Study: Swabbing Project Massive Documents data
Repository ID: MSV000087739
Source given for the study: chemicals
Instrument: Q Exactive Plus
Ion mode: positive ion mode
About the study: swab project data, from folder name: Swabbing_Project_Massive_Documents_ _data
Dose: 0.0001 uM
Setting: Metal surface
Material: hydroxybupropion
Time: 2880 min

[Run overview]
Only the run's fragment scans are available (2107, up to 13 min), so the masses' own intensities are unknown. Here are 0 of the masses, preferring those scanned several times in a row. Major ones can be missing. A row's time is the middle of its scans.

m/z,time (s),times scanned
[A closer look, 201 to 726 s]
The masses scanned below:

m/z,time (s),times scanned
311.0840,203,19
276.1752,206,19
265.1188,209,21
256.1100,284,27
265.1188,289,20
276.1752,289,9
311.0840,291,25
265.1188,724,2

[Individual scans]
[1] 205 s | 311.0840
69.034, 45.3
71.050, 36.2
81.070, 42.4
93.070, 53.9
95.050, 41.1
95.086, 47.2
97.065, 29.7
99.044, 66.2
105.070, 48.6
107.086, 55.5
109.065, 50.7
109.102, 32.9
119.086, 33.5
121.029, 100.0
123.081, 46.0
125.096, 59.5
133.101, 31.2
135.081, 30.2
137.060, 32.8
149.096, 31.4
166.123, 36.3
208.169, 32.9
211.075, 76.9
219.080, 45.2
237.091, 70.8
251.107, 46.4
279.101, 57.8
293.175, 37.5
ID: Tentative formulas, best first: C18H16O3P+ 0.54; C19H16ClO2+ 0.17. The first would be C18H15O3P as [M+H]+. Assuming C18H16O3P+: fragment formulas: 119.086 C9H11+, 107.086 C8H11+, 105.070 C8H9+, 93.070 C7H9+, 81.070 C6H9+. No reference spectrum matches.

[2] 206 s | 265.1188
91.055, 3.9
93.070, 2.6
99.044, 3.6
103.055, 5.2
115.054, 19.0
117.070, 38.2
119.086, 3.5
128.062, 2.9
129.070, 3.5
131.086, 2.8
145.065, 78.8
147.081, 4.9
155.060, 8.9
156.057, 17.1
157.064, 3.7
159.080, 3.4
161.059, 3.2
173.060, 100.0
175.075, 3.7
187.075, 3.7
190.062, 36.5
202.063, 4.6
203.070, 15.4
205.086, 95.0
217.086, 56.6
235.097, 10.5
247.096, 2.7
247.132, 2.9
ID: Ion C13H17N2O4+, likely [M+H]+ of C13H16N2O4; structure open.
Fragment ions: 103.055 = C8H7+ (C5H10N2O4 lost); 115.054 = C9H7+ (C4H10N2O4 lost); 117.070 = C9H9+ (C4H8N2O4 lost); 145.065 = C10H9O+ (C3H8N2O3 lost); 147.081 = C10H11O+ (C3H6N2O3 lost); 155.060 = C10H7N2+; 156.057 = C11H8O+•; 173.060 = C11H9O2+ (C2H8N2O2 lost); 190.062 = C11H10O3+•; 203.070 = C12H11O3+ (CH6N2O lost); 205.086 = C12H13O3+ (CH4N2O lost)

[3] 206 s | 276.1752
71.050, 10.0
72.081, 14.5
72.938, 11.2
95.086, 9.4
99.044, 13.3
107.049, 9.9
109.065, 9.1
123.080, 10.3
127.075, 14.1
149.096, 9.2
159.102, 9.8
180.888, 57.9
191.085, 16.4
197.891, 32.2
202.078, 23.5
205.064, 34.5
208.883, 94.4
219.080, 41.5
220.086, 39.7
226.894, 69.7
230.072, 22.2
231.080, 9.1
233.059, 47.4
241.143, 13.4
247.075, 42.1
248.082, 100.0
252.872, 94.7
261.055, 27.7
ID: Low-mass fragments fit 95.086 C7H11+, 72.081 C4H10N+. No confident formula. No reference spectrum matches.

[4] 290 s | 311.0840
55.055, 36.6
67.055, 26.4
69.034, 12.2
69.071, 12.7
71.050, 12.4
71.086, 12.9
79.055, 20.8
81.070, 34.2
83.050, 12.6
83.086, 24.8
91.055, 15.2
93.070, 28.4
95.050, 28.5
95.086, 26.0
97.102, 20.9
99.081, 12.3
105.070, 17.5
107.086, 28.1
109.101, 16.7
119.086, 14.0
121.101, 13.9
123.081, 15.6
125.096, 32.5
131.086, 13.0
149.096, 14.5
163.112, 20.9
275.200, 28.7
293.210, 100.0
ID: Tentative composition C12H15N4O4S+. This scan alone may not settle the call.
Fragment ions: 55.055 = C4H7+; 67.055 = C5H7+; 69.034 = C4H5O+; 69.071 = C5H9+; 71.050 = C4H7O+; 71.086 = C5H11+; 79.055 = C6H7+; 81.070 = C6H9+; 83.050 = C5H7O+; 83.086 = C6H11+; 91.055 = C7H7+; 93.070 = C7H9+; 95.050 = C6H7O+; 95.086 = C7H11+; 99.081 = C6H11O+; 105.070 = C8H9+; 107.086 = C8H11+; 109.101 = C8H13+; 119.086 = C9H11+ (C3H4N4O4S lost); 121.101 = C9H13+ (C3H2N4O4S lost); 123.081 = C8H11O+ (C4H4N4O3S lost); 125.096 = C8H13O+ (C4H2N4O3S lost); 131.086 = C10H11+ (C2H4N4O4S lost); 149.096 = C10H13O+ (C2H2N4O3S lost)

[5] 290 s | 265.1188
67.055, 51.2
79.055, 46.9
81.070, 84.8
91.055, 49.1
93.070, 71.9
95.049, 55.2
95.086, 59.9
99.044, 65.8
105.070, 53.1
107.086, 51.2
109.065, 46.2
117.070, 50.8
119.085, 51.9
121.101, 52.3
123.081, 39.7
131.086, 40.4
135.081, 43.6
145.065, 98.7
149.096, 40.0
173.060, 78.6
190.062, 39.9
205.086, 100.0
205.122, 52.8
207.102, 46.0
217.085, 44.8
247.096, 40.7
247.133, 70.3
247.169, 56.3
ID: Tentative composition C13H17N2O4+.
Fragment ions: 67.055 = C5H7+ (C8H10N2O4 lost); 79.055 = C6H7+ (C7H10N2O4 lost); 81.070 = C6H9+ (C7H8N2O4 lost); 91.055 = C7H7+ (C6H10N2O4 lost); 93.070 = C7H9+ (C6H8N2O4 lost); 95.049 = C6H7O+ (C7H10N2O3 lost); 95.086 = C7H11+ (C6H6N2O4 lost); 99.044 = C5H7O2+ (C8H10N2O2 lost); 105.070 = C8H9+ (C5H8N2O4 lost); 107.086 = C8H11+ (C5H6N2O4 lost); 109.065 = C7H9O+ (C6H8N2O3 lost); 117.070 = C9H9+ (C4H8N2O4 lost); 119.085 = C9H11+ (C4H6N2O4 lost); 121.101 = C9H13+ (C4H4N2O4 lost); 123.081 = C8H11O+ (C5H6N2O3 lost); 131.086 = C10H11+ (C3H6N2O4 lost); 135.081 = C9H11O+ (C4H6N2O3 lost); 145.065 = C10H9O+ (C3H8N2O3 lost); 149.096 = C10H13O+ (C3H4N2O3 lost); 173.060 = C11H9O2+ (C2H8N2O2 lost); 190.062 = C11H10O3+•; 205.086 = C12H13O3+ (CH4N2O lost); 207.102 = C12H15O3+ (CH2N2O lost)

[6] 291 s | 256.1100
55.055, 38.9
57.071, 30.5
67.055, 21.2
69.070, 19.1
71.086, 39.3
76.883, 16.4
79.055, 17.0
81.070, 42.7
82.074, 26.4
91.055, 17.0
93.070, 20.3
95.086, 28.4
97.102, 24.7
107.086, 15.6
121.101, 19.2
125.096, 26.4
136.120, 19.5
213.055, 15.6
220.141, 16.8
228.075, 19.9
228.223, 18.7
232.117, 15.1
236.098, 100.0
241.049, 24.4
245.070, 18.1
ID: Tentative composition C13H19ClNO2+. This scan alone may not settle the call.
Fragment ions: 55.055 = C4H7+; 57.071 = C4H9+ (C9H10ClNO2 lost); 67.055 = C5H7+ (C8H12ClNO2 lost); 69.070 = C5H9+ (C8H10ClNO2 lost); 71.086 = C5H11+ (C8H8ClNO2 lost); 79.055 = C6H7+ (C7H12ClNO2 lost); 81.070 = C6H9+ (C7H10ClNO2 lost); 91.055 = C7H7+ (C6H12ClNO2 lost); 93.070 = C7H9+ (C6H10ClNO2 lost); 95.086 = C7H11+ (C6H8ClNO2 lost); 97.102 = C7H13+ (C6H6ClNO2 lost); 107.086 = C8H11+ (C5H8ClNO2 lost); 121.101 = C9H13+ (C4H6ClNO2 lost); 125.096 = C8H13O+ (C5H6ClNO lost); 213.055 = C10H12ClNO2+•

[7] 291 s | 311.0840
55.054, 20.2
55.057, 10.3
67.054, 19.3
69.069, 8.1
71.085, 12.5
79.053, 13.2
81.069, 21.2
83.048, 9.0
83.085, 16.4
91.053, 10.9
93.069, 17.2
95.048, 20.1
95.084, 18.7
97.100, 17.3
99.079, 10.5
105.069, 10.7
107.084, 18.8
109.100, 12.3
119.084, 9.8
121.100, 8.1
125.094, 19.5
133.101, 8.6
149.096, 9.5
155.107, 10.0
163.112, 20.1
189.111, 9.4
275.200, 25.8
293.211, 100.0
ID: Tentative composition C12H15N4O4S+. This scan alone may not settle the call.

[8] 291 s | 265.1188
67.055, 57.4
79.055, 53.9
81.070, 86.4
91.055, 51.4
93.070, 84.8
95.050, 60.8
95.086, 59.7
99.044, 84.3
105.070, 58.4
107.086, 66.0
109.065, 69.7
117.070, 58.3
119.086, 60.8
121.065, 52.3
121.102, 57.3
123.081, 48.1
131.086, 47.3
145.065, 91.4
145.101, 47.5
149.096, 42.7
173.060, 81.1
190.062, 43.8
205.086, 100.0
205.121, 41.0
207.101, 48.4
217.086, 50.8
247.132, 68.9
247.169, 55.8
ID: Tentative composition C13H17N2O4+.
Fragment ions: 67.055 = C5H7+ (C8H10N2O4 lost); 79.055 = C6H7+ (C7H10N2O4 lost); 81.070 = C6H9+ (C7H8N2O4 lost); 91.055 = C7H7+ (C6H10N2O4 lost); 93.070 = C7H9+ (C6H8N2O4 lost); 95.050 = C6H7O+ (C7H10N2O3 lost); 95.086 = C7H11+ (C6H6N2O4 lost); 99.044 = C5H7O2+ (C8H10N2O2 lost); 105.070 = C8H9+ (C5H8N2O4 lost); 107.086 = C8H11+ (C5H6N2O4 lost); 109.065 = C7H9O+ (C6H8N2O3 lost); 117.070 = C9H9+ (C4H8N2O4 lost); 119.086 = C9H11+ (C4H6N2O4 lost); 121.065 = C8H9O+ (C5H8N2O3 lost); 121.102 = C9H13+ (C4H4N2O4 lost); 123.081 = C8H11O+ (C5H6N2O3 lost); 131.086 = C10H11+ (C3H6N2O4 lost); 145.065 = C10H9O+ (C3H8N2O3 lost); 145.101 = C11H13+ (C2H4N2O4 lost); 149.096 = C10H13O+ (C3H4N2O3 lost); 173.060 = C11H9O2+ (C2H8N2O2 lost); 190.062 = C11H10O3+•; 205.086 = C12H13O3+ (CH4N2O lost); 207.101 = C12H15O3+ (CH2N2O lost)

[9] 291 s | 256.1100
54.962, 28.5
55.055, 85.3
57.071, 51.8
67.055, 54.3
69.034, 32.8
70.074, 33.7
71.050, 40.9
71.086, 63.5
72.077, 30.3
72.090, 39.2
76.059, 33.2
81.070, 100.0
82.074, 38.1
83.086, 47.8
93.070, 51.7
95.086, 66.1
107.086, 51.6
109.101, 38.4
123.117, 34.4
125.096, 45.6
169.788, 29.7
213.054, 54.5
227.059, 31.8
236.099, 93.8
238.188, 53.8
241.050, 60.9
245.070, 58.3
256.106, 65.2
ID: Tentative composition C13H19ClNO2+. This scan alone may not settle the call.
Fragment ions: 55.055 = C4H7+; 57.071 = C4H9+ (C9H10ClNO2 lost); 67.055 = C5H7+ (C8H12ClNO2 lost); 69.034 = C4H5O+ (C9H14ClNO lost); 71.050 = C4H7O+ (C9H12ClNO lost); 71.086 = C5H11+ (C8H8ClNO2 lost); 81.070 = C6H9+ (C7H10ClNO2 lost); 83.086 = C6H11+ (C7H8ClNO2 lost); 93.070 = C7H9+ (C6H10ClNO2 lost); 95.086 = C7H11+ (C6H8ClNO2 lost); 107.086 = C8H11+ (C5H8ClNO2 lost); 109.101 = C8H13+ (C5H6ClNO2 lost); 123.117 = C9H15+ (C4H4ClNO2 lost); 125.096 = C8H13O+ (C5H6ClNO lost); 213.054 = C10H12ClNO2+•

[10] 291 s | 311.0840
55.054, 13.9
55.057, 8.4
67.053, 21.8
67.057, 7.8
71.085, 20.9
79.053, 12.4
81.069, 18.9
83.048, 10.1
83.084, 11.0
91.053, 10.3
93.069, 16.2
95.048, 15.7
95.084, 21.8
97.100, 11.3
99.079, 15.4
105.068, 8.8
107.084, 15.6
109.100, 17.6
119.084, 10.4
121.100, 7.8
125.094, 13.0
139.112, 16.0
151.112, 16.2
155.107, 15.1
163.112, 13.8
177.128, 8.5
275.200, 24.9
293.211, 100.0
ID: Tentative composition C12H15N4O4S+. This scan alone may not settle the call.

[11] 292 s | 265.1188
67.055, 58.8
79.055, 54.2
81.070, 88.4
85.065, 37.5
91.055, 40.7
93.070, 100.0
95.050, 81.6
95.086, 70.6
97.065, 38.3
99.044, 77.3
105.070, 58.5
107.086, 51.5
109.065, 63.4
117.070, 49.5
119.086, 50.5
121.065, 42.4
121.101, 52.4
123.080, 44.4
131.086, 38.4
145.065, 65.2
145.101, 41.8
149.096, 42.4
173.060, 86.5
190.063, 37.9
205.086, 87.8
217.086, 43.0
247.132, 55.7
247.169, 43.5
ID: Tentative composition C13H17N2O4+.
Fragment ions: 67.055 = C5H7+ (C8H10N2O4 lost); 79.055 = C6H7+ (C7H10N2O4 lost); 81.070 = C6H9+ (C7H8N2O4 lost); 85.065 = C5H9O+ (C8H8N2O3 lost); 91.055 = C7H7+ (C6H10N2O4 lost); 93.070 = C7H9+ (C6H8N2O4 lost); 95.050 = C6H7O+ (C7H10N2O3 lost); 95.086 = C7H11+ (C6H6N2O4 lost); 97.065 = C6H9O+ (C7H8N2O3 lost); 99.044 = C5H7O2+ (C8H10N2O2 lost); 105.070 = C8H9+ (C5H8N2O4 lost); 107.086 = C8H11+ (C5H6N2O4 lost); 109.065 = C7H9O+ (C6H8N2O3 lost); 117.070 = C9H9+ (C4H8N2O4 lost); 119.086 = C9H11+ (C4H6N2O4 lost); 121.065 = C8H9O+ (C5H8N2O3 lost); 121.101 = C9H13+ (C4H4N2O4 lost); 123.080 = C8H11O+ (C5H6N2O3 lost); 131.086 = C10H11+ (C3H6N2O4 lost); 145.065 = C10H9O+ (C3H8N2O3 lost); 145.101 = C11H13+ (C2H4N2O4 lost); 149.096 = C10H13O+ (C3H4N2O3 lost); 173.060 = C11H9O2+ (C2H8N2O2 lost); 190.063 = C11H10O3+•; 205.086 = C12H13O3+ (CH4N2O lost)

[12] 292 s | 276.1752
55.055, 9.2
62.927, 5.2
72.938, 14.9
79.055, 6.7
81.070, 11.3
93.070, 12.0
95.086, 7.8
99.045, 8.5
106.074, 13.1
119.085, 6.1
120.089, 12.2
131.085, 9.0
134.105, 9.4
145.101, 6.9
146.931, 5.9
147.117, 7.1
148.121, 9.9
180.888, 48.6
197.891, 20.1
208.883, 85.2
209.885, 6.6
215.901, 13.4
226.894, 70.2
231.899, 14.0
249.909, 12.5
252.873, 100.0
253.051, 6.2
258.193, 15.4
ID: Low-mass fragments fit 145.101 C11H13+, 131.085 C10H11+, 119.085 C9H11+, 99.045 C5H7O2+, 95.086 C7H11+, 93.070 C7H9+, 81.070 C6H9+, 79.055 C6H7+, 55.055 C4H7+. No confident formula. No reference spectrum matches.

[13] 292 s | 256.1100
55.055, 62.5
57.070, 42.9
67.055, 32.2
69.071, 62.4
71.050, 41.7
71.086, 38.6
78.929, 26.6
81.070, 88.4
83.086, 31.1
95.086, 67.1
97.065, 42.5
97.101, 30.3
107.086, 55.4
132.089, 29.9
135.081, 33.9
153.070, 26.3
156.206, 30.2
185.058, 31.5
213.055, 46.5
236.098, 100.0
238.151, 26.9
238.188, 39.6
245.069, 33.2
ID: Tentative composition C13H19ClNO2+. This scan alone may not settle the call.
Fragment ions: 55.055 = C4H7+; 57.070 = C4H9+ (C9H10ClNO2 lost); 67.055 = C5H7+ (C8H12ClNO2 lost); 69.071 = C5H9+ (C8H10ClNO2 lost); 71.050 = C4H7O+ (C9H12ClNO lost); 71.086 = C5H11+ (C8H8ClNO2 lost); 81.070 = C6H9+ (C7H10ClNO2 lost); 83.086 = C6H11+ (C7H8ClNO2 lost); 95.086 = C7H11+ (C6H8ClNO2 lost); 97.065 = C6H9O+ (C7H10ClNO lost); 97.101 = C7H13+ (C6H6ClNO2 lost); 107.086 = C8H11+ (C5H8ClNO2 lost); 135.081 = C9H11O+ (C4H8ClNO lost); 213.055 = C10H12ClNO2+•

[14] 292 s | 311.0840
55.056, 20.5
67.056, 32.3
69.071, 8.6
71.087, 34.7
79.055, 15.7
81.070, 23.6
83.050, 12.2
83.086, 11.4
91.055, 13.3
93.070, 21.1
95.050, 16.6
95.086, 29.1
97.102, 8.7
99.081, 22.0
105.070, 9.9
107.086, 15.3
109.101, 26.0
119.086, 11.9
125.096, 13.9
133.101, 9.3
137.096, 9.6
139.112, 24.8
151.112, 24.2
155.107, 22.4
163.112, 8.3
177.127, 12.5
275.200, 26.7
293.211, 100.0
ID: Tentative composition C12H15N4O4S+. This scan alone may not settle the call.
Fragment ions: 79.055 = C6H7+; 81.070 = C6H9+; 83.050 = C5H7O+; 83.086 = C6H11+; 91.055 = C7H7+; 93.070 = C7H9+; 95.050 = C6H7O+; 95.086 = C7H11+; 99.081 = C6H11O+; 105.070 = C8H9+; 107.086 = C8H11+; 109.101 = C8H13+; 119.086 = C9H11+ (C3H4N4O4S lost); 125.096 = C8H13O+ (C4H2N4O3S lost); 133.101 = C10H13+ (C2H2N4O4S lost); 137.096 = C9H13O+ (C3H2N4O3S lost); 139.112 = C9H15O+ (C3N4O3S lost); 151.112 = C10H15O+ (C2N4O3S lost); 155.107 = C9H15O2+ (C3N4O2S lost); 177.127 = C10H15N3+•

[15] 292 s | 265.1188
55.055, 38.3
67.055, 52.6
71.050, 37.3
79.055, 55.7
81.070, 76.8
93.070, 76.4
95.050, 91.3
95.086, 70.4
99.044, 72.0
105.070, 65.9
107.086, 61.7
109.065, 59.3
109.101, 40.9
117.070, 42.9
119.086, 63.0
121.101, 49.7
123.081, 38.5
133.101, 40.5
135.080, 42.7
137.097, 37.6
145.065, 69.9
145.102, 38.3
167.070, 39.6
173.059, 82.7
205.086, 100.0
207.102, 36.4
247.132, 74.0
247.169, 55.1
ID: Ion C13H17N2O4+, likely [M+H]+ of C13H16N2O4; structure open. This scan alone may not settle the call.
Fragment ions: 55.055 = C4H7+; 67.055 = C5H7+ (C8H10N2O4 lost); 71.050 = C4H7O+ (C9H10N2O3 lost); 79.055 = C6H7+ (C7H10N2O4 lost); 81.070 = C6H9+ (C7H8N2O4 lost); 93.070 = C7H9+ (C6H8N2O4 lost); 95.050 = C6H7O+ (C7H10N2O3 lost); 95.086 = C7H11+ (C6H6N2O4 lost); 99.044 = C5H7O2+ (C8H10N2O2 lost); 105.070 = C8H9+ (C5H8N2O4 lost); 107.086 = C8H11+ (C5H6N2O4 lost); 109.065 = C7H9O+ (C6H8N2O3 lost); 109.101 = C8H13+ (C5H4N2O4 lost); 117.070 = C9H9+ (C4H8N2O4 lost); 119.086 = C9H11+ (C4H6N2O4 lost); 121.101 = C9H13+ (C4H4N2O4 lost); 123.081 = C8H11O+ (C5H6N2O3 lost); 133.101 = C10H13+ (C3H4N2O4 lost); 135.080 = C9H11O+ (C4H6N2O3 lost); 137.097 = C9H13O+ (C4H4N2O3 lost); 145.065 = C10H9O+ (C3H8N2O3 lost); 145.102 = C11H13+ (C2H4N2O4 lost); 167.070 = C9H11O3+ (C4H6N2O lost); 173.059 = C11H9O2+ (C2H8N2O2 lost); 205.086 = C12H13O3+ (CH4N2O lost); 207.102 = C12H15O3+ (CH2N2O lost)

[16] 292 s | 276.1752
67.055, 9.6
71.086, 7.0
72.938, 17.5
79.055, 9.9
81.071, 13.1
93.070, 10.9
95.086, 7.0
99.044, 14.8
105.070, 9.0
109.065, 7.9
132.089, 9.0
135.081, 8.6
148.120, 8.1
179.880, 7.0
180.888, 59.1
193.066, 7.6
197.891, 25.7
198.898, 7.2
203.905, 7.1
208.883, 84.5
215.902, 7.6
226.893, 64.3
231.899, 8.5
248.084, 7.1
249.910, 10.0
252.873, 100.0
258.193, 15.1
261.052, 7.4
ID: Low-mass fragments fit 105.070 C8H9+, 95.086 C7H11+, 93.070 C7H9+, 81.071 C6H9+, 79.055 C6H7+, 71.086 C5H11+, 67.055 C5H7+. No confident formula. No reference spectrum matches.

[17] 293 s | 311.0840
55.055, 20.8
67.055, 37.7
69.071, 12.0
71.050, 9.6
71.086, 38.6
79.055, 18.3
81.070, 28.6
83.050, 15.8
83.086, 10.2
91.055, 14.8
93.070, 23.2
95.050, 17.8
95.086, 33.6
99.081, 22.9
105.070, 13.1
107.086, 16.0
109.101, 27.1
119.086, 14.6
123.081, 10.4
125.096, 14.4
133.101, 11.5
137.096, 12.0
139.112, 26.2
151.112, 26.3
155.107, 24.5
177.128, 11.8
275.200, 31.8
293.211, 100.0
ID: Tentative composition C12H15N4O4S+. This scan alone may not settle the call.
Fragment ions: 55.055 = C4H7+; 67.055 = C5H7+; 69.071 = C5H9+; 71.050 = C4H7O+; 71.086 = C5H11+; 79.055 = C6H7+; 81.070 = C6H9+; 83.050 = C5H7O+; 83.086 = C6H11+; 91.055 = C7H7+; 93.070 = C7H9+; 95.050 = C6H7O+; 95.086 = C7H11+; 99.081 = C6H11O+; 105.070 = C8H9+; 107.086 = C8H11+; 109.101 = C8H13+; 119.086 = C9H11+ (C3H4N4O4S lost); 123.081 = C8H11O+ (C4H4N4O3S lost); 125.096 = C8H13O+ (C4H2N4O3S lost); 133.101 = C10H13+ (C2H2N4O4S lost); 137.096 = C9H13O+ (C3H2N4O3S lost); 139.112 = C9H15O+ (C3N4O3S lost); 151.112 = C10H15O+ (C2N4O3S lost); 155.107 = C9H15O2+ (C3N4O2S lost); 177.128 = C10H15N3+•

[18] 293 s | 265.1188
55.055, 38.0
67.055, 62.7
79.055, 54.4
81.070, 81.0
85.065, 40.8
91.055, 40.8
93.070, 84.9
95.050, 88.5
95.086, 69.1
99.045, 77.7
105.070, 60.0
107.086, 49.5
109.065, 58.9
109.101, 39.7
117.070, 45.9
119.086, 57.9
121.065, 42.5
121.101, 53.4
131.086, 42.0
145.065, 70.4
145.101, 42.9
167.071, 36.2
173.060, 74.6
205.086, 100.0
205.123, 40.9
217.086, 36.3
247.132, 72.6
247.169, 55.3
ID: Ion C13H17N2O4+, likely [M+H]+ of C13H16N2O4; structure open. This scan alone may not settle the call.
Fragment ions: 55.055 = C4H7+; 67.055 = C5H7+ (C8H10N2O4 lost); 79.055 = C6H7+ (C7H10N2O4 lost); 81.070 = C6H9+ (C7H8N2O4 lost); 85.065 = C5H9O+ (C8H8N2O3 lost); 91.055 = C7H7+ (C6H10N2O4 lost); 93.070 = C7H9+ (C6H8N2O4 lost); 95.050 = C6H7O+ (C7H10N2O3 lost); 95.086 = C7H11+ (C6H6N2O4 lost); 99.045 = C5H7O2+ (C8H10N2O2 lost); 105.070 = C8H9+ (C5H8N2O4 lost); 107.086 = C8H11+ (C5H6N2O4 lost); 109.065 = C7H9O+ (C6H8N2O3 lost); 109.101 = C8H13+ (C5H4N2O4 lost); 117.070 = C9H9+ (C4H8N2O4 lost); 119.086 = C9H11+ (C4H6N2O4 lost); 121.065 = C8H9O+ (C5H8N2O3 lost); 121.101 = C9H13+ (C4H4N2O4 lost); 131.086 = C10H11+ (C3H6N2O4 lost); 145.065 = C10H9O+ (C3H8N2O3 lost); 145.101 = C11H13+ (C2H4N2O4 lost); 167.071 = C9H11O3+ (C4H6N2O lost); 173.060 = C11H9O2+ (C2H8N2O2 lost); 205.086 = C12H13O3+ (CH4N2O lost)

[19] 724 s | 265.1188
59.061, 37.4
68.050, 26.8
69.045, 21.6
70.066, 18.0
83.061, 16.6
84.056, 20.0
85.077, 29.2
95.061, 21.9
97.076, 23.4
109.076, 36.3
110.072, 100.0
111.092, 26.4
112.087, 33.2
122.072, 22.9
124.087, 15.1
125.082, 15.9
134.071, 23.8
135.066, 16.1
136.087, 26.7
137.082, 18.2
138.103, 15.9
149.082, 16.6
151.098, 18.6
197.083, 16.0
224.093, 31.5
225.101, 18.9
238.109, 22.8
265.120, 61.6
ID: Formula only (level 4): C13H16N2O4, [M+H]+.
Fragment ions: 59.061 = C2H7N2+; 68.050 = C4H6N+ (C9H11NO4 lost); 69.045 = C3H5N2+ (C10H12O4 lost); 70.066 = C4H8N+ (C9H9NO4 lost); 83.061 = C4H7N2+ (C9H10O4 lost); 85.077 = C4H9N2+ (C9H8O4 lost); 95.061 = C5H7N2+ (C8H10O4 lost); 97.076 = C5H9N2+ (C8H8O4 lost); 109.076 = C6H9N2+ (C7H8O4 lost); 111.092 = C6H11N2+ (C7H6O4 lost); 122.072 = C8H10O+•; 135.066 = C5H11O4+ (C8H6N2 lost); 149.082 = C6H13O4+ (C7H4N2 lost); 224.093 = C11H14NO4+ (C2H3N lost); 225.101 = C11H15NO4+•; 238.109 = C12H16NO4+ (HCN lost); 265.120 = C13H17N2O4+ precursor

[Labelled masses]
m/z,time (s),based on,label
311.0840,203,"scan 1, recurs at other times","not assigned (perhaps background, or a peak's tail)"
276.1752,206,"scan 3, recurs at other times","not assigned (perhaps background, or a peak's tail)"
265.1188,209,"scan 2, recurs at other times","probably C13H16N2O4 [M+H]+ (perhaps background, or a peak's tail)"
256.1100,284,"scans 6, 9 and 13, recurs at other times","tentatively C13H19ClNO2+ (perhaps background, or a peak's tail)"
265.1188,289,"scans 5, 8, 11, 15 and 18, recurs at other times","probably C13H16N2O4 [M+H]+ (perhaps background, or a peak's tail)"
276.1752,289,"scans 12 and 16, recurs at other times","not assigned (perhaps background, or a peak's tail)"
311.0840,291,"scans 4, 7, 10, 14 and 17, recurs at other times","tentatively C12H15N4O4S+ (perhaps background, or a peak's tail)"
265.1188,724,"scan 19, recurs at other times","probably C13H16N2O4 [M+H]+ (perhaps background, or a peak's tail)"